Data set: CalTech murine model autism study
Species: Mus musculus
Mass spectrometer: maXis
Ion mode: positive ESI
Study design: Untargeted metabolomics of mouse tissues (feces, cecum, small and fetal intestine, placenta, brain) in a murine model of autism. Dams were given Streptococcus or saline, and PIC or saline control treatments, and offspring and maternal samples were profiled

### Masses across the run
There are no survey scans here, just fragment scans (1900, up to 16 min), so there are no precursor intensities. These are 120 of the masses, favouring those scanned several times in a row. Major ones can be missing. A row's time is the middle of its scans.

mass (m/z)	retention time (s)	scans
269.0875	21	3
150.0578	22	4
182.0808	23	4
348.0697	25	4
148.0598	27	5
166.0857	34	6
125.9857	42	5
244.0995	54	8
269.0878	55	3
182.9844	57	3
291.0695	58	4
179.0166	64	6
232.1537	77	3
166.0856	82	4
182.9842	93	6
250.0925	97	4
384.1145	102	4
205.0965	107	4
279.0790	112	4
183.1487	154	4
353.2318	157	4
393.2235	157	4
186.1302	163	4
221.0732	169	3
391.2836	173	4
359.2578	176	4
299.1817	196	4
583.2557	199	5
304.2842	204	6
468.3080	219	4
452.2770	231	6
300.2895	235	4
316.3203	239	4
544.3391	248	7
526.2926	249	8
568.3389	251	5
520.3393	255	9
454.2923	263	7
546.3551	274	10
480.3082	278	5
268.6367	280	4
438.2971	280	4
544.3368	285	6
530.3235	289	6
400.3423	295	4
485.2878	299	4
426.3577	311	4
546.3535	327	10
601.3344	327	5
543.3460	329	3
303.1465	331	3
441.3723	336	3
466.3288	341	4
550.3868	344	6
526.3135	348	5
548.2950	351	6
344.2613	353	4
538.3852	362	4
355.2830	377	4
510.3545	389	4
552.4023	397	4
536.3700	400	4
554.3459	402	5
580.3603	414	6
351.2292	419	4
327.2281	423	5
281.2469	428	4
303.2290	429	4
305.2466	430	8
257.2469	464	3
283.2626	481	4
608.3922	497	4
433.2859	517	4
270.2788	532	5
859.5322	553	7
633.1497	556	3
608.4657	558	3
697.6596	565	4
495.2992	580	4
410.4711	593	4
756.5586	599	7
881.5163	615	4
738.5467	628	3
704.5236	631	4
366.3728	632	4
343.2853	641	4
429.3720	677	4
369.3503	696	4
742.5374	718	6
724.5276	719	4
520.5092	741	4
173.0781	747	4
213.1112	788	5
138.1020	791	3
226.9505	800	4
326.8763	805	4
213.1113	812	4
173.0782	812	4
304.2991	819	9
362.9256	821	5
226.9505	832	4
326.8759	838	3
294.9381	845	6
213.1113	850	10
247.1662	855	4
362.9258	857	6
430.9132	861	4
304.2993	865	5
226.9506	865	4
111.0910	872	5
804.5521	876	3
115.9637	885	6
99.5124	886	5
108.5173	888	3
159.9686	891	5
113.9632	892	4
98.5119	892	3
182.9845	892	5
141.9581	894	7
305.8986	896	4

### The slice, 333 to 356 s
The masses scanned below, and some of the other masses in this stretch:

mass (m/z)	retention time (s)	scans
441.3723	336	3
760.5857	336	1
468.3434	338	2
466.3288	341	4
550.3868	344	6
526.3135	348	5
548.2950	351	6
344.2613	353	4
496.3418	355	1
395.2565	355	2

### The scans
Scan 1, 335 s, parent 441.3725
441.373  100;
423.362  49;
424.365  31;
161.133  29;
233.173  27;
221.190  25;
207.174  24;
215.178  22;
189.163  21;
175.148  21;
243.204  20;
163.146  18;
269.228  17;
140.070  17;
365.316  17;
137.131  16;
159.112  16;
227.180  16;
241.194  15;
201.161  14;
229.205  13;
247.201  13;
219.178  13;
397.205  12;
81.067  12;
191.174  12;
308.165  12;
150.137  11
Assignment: The ion is C30H49O2+.

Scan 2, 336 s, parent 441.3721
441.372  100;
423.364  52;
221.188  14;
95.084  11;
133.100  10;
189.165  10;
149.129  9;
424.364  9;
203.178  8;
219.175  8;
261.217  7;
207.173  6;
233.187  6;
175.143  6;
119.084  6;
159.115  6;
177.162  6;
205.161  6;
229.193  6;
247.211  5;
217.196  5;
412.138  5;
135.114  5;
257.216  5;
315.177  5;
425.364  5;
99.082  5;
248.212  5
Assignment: The ion is C30H49O2+. Class: Prenol lipids.
Peak assignments:
- 133.100: C10H13+
- 159.115: C12H15+
- 203.178: C15H23+
- 207.173: C14H23O+
- 217.196: C16H25+
- 219.175: C15H23O+
- 221.188: C15H25O+
- 423.364: C30H47O+ loss of H2O
- 441.372: C30H49O2+ precursor

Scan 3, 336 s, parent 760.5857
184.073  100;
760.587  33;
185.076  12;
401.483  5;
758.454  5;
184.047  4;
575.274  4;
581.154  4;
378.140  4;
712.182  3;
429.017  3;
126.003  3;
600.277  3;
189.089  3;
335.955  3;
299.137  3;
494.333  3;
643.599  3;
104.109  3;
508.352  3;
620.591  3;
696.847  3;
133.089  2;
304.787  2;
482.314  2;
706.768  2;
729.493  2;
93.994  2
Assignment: Fragments are those of a phosphatidylcholine. Mass fits PC 34:1, C42H82NO8P, as [M+H]+.
Peak assignments:
- 184.073: C5H15NO4P+
- 760.587: C42H83NO8P+ precursor

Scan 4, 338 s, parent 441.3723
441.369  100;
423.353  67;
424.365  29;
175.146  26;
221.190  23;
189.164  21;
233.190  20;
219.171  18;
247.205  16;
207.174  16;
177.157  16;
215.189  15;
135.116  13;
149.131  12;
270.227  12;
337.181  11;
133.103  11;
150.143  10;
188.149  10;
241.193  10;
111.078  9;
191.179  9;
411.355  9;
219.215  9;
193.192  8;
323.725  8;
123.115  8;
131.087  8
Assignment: The ion is C30H49O2+. Some main peaks are unassigned, so the spectrum may be mixed.

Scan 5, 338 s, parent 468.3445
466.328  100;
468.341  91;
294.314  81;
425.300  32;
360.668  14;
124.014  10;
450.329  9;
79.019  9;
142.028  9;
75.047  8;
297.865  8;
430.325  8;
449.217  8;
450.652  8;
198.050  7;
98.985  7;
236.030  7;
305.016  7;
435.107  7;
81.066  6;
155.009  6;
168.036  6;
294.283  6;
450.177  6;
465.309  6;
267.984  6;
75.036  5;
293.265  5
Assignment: Tentative composition C23H51NO6P+.

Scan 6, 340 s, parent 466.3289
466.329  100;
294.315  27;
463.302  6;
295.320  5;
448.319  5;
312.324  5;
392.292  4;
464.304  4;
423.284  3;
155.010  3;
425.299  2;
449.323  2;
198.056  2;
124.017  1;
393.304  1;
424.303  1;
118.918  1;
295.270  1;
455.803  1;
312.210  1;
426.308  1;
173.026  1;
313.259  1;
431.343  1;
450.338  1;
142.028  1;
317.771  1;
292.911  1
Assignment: Ion C23H49NO6P+, likely [M+H]+ of C23H48NO6P; structure open.
Peak assignments:
- 155.010: C3H8O5P+
- 294.315: C20H40N+
- 312.324: C20H42NO+
- 392.292: C20H43NO4P+ loss of C3H6O2
- 423.284: C21H44O6P+ loss of C2H5N
- 425.299: C21H46O6P+ loss of C2H3N
- 448.319: C23H47NO5P+ loss of H2O
- 466.329: C23H49NO6P+ precursor
Ranked candidates for C23H48NO6P [M+H]+:
- CCCCCCCCC=CCCCCCCCCNCCOP(=O)(O)OCC(O)CO (in silico) (9%)
- none of these (91%)

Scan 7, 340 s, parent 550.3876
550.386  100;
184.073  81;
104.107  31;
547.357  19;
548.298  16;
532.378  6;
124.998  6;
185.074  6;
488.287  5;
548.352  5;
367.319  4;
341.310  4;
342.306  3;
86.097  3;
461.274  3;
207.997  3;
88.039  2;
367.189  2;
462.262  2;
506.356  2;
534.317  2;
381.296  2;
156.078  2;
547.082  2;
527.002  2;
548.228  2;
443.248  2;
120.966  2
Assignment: LPC 20:1, C28H56NO7P, [M+H]+; lysophosphatidylcholine by its class-specific fragments.
Peak assignments:
- 104.107: C5H14NO+
- 184.073: C5H15NO4P+
- 367.319: C23H43O3+
- 532.378: C28H55NO6P+ loss of H2O
- 550.386: C28H57NO7P+ precursor

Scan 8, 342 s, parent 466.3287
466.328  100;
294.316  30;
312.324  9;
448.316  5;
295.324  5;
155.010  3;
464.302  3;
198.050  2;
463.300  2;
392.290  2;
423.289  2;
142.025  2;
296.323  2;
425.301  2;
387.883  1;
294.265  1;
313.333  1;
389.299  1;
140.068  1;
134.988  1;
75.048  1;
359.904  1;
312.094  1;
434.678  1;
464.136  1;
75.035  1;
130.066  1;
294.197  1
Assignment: Ion C23H49NO6P+, likely [M+H]+ of C23H48NO6P; structure open.
Peak assignments:
- 142.025: C2H9NO4P+
- 155.010: C3H8O5P+
- 294.316: C20H40N+
- 312.324: C20H42NO+
- 392.290: C20H43NO4P+ loss of C3H6O2
- 423.289: C21H44O6P+ loss of C2H5N
- 425.301: C21H46O6P+ loss of C2H3N
- 448.316: C23H47NO5P+ loss of H2O
- 466.328: C23H49NO6P+ precursor
Ranked candidates for C23H48NO6P [M+H]+:
- CCCCCCCCC=CCCCCCCCCNCCOP(=O)(O)OCC(O)CO (in silico) (9%)
- none of these (91%)

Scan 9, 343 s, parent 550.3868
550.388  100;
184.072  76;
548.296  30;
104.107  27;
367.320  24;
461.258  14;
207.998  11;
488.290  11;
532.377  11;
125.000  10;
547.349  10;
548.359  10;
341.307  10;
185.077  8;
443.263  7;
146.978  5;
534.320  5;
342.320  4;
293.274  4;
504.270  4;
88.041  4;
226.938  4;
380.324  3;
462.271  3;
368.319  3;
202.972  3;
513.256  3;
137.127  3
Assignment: Likely the lipid LPC 20:1 (C28H56NO7P, [M+H]+).
Peak assignments:
- 104.107: C5H14NO+
- 125.000: C2H6O4P+
- 184.072: C5H15NO4P+
- 367.320: C23H43O3+
- 532.377: C28H55NO6P+ loss of H2O
- 550.388: C28H57NO7P+ precursor

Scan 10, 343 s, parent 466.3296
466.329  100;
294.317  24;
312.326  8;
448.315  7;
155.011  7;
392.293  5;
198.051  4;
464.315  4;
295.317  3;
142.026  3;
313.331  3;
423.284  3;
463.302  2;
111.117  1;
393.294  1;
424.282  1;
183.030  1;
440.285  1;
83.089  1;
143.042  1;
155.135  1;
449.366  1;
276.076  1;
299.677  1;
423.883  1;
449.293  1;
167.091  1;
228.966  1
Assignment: The ion is C23H49NO6P+.
Peak assignments:
- 111.117: C8H15+
- 142.026: C2H9NO4P+
- 155.011: C3H8O5P+
- 198.051: C5H13NO5P+
- 312.326: C20H42NO+
- 392.293: C20H43NO4P+ loss of C3H6O2
- 423.284: C21H44O6P+ loss of C2H5N
- 424.282: C20H43NO6P+ loss of C3H6
- 448.315: C23H47NO5P+ loss of H2O
- 466.329: C23H49NO6P+ precursor

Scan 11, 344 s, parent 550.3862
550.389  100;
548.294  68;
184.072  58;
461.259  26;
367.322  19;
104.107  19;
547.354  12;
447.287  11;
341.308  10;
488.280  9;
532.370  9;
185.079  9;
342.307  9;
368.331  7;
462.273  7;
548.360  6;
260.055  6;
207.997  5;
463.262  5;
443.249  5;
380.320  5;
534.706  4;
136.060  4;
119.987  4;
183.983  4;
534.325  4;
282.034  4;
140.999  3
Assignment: [M+H]+ of LPC 20:1, C28H56NO7P (rule-based lipid annotation).
Peak assignments:
- 104.107: C5H14NO+
- 136.060: C4H10NO4+
- 184.072: C5H15NO4P+
- 368.331: C26H42N+
- 447.287: C23H44O6P+
- 550.389: C28H57NO7P+ precursor

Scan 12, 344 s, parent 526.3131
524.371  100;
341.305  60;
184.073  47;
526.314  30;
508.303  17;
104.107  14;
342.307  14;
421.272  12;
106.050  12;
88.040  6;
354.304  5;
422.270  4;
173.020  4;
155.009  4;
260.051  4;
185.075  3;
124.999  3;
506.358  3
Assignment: The ion is C24H49NO9P+.
Peak assignments:
- 88.040: C3H6NO2+
- 104.107: C5H14NO+
- 106.050: C3H8NO3+
- 173.020: C3H10O6P+
- 184.073: C5H15NO4P+
- 341.305: C21H41O3+
- 421.272: C21H42O6P+
- 508.303: C24H47NO8P+ loss of H2O
- 526.314: C24H49NO9P+ precursor

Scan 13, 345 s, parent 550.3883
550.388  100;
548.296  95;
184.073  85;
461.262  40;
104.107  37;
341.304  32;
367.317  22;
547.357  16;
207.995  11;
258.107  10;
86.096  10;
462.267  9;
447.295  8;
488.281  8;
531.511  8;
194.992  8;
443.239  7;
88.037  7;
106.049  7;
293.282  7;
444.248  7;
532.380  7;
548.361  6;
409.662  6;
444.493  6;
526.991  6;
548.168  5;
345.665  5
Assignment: Lipid: LPC 20:1 (C28H56NO7P, [M+H]+).
Peak assignments:
- 86.096: C5H12N+
- 104.107: C5H14NO+
- 106.049: C3H8NO3+
- 184.073: C5H15NO4P+
- 293.282: C20H37O+
- 341.304: C21H41O3+
- 550.388: C28H57NO7P+ precursor

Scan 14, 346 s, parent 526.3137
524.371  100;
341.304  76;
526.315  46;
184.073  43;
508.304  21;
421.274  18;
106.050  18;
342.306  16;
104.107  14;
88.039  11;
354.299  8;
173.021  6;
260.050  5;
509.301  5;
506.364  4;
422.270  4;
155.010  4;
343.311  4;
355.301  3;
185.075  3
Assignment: The ion is C24H49NO9P+.
Peak assignments:
- 88.039: C3H6NO2+
- 104.107: C5H14NO+
- 106.050: C3H8NO3+
- 173.021: C3H10O6P+
- 184.073: C5H15NO4P+
- 341.304: C21H41O3+
- 354.299: C21H40NO3+
- 508.304: C24H47NO8P+ loss of H2O
- 526.315: C24H49NO9P+ precursor

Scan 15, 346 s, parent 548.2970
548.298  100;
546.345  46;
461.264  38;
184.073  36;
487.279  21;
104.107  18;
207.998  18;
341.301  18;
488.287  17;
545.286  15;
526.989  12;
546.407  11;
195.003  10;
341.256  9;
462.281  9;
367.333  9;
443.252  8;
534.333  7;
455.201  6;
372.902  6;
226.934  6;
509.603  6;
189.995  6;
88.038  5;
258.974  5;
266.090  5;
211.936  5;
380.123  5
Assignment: Tentative composition C24H48NNaO9P+.
Peak assignments:
- 88.038: C3H6NO2+
- 104.107: C5H14NO+
- 195.003: C3H9NaO6P+
- 207.998: C3H8NNaO6P+
- 487.279: C23H45NaO7P+ loss of CH3NO2
- 548.298: C24H48NNaO9P+ precursor

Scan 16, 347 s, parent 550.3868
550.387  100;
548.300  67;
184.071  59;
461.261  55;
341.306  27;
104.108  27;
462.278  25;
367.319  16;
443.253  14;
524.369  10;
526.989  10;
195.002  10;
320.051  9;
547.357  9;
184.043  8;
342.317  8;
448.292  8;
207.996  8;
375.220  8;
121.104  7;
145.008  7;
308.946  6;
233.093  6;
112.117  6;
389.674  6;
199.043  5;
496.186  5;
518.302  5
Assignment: Level 3: LPC 20:1 | C28H56NO7P | [M+H]+.
Peak assignments:
- 104.108: C5H14NO+
- 233.093: C10H18O4P+
- 341.306: C21H41O3+
- 367.319: C23H43O3+
- 524.369: C26H55NO7P+ loss of C2H2
- 550.387: C28H57NO7P+ precursor

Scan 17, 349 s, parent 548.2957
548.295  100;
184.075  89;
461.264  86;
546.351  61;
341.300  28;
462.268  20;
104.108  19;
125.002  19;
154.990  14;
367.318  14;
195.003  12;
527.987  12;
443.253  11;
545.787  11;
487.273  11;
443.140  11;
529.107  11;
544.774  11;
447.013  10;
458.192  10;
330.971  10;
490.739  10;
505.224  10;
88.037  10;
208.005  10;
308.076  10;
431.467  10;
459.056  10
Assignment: Tentative composition C24H48NNaO9P+.

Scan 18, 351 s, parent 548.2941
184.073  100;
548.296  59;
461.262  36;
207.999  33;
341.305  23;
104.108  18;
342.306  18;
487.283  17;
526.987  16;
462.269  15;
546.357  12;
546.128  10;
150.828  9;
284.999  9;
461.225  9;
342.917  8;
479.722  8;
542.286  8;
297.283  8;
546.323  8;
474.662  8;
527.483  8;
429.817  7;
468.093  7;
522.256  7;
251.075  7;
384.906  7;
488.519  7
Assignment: Tentative composition C24H48NNaO9P+. Class: Glycerophospholipids.
Peak assignments:
- 341.305: C21H41O3+
- 461.225: C20H39NaO8P+ loss of C4H9NO
- 548.296: C24H48NNaO9P+ precursor

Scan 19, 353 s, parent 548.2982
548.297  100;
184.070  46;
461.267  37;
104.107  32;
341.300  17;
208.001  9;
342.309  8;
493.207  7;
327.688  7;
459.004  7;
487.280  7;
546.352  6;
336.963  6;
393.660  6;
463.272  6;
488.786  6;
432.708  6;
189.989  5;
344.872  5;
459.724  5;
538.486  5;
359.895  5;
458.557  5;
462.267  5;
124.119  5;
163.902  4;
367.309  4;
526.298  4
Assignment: Tentative composition C24H48NNaO9P+. A better scan would help confirm this.
Peak assignments:
- 104.107: C5H14NO+
- 189.989: C5H5NO5P+
- 461.267: C23H42O7P+
- 487.280: C23H45NaO7P+ loss of CH3NO2
- 548.297: C24H48NNaO9P+ precursor

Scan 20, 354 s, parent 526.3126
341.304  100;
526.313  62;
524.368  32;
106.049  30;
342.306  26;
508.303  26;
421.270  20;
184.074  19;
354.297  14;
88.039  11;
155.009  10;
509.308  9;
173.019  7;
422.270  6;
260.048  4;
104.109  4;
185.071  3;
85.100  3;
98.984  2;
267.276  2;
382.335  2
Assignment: Lipid LPS 18:0 (C24H48NO9P, [M+H]+); chains and positions are not fixed.
Peak assignments:
- 88.039: C3H6NO2+
- 106.049: C3H8NO3+
- 155.009: C3H8O5P+
- 341.304: C21H41O3+
- 354.297: C21H40NO3+
- 421.270: C21H42O6P+
- 508.303: C24H47NO8P+ loss of H2O
- 526.313: C24H49NO9P+ precursor

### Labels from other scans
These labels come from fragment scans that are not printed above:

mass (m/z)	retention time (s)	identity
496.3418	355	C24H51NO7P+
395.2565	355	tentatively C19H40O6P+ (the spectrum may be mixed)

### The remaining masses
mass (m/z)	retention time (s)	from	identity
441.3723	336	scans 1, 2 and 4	probably C30H49O2+
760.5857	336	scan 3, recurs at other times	PC 34:1, C42H82NO8P [M+H]+ (perhaps background, or a peak's tail)
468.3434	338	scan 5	tentatively C23H51NO6P+
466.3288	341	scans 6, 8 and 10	probably C23H48NO6P [M+H]+
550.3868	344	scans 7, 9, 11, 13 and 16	LPC 20:1, C28H56NO7P [M+H]+
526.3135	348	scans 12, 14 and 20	LPS 18:0, C24H48NO9P [M+H]+
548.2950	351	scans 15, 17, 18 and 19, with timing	probably [M+Na]+ of the molecule that gives 526.3135 (LPS 18:0)
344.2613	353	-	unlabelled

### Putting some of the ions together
- At 348 s, 2 masses probably come from one molecule, LPS 18:0 (C24H48NO9P): 526.3135 [M+H]+ and 548.2950 [M+Na]+.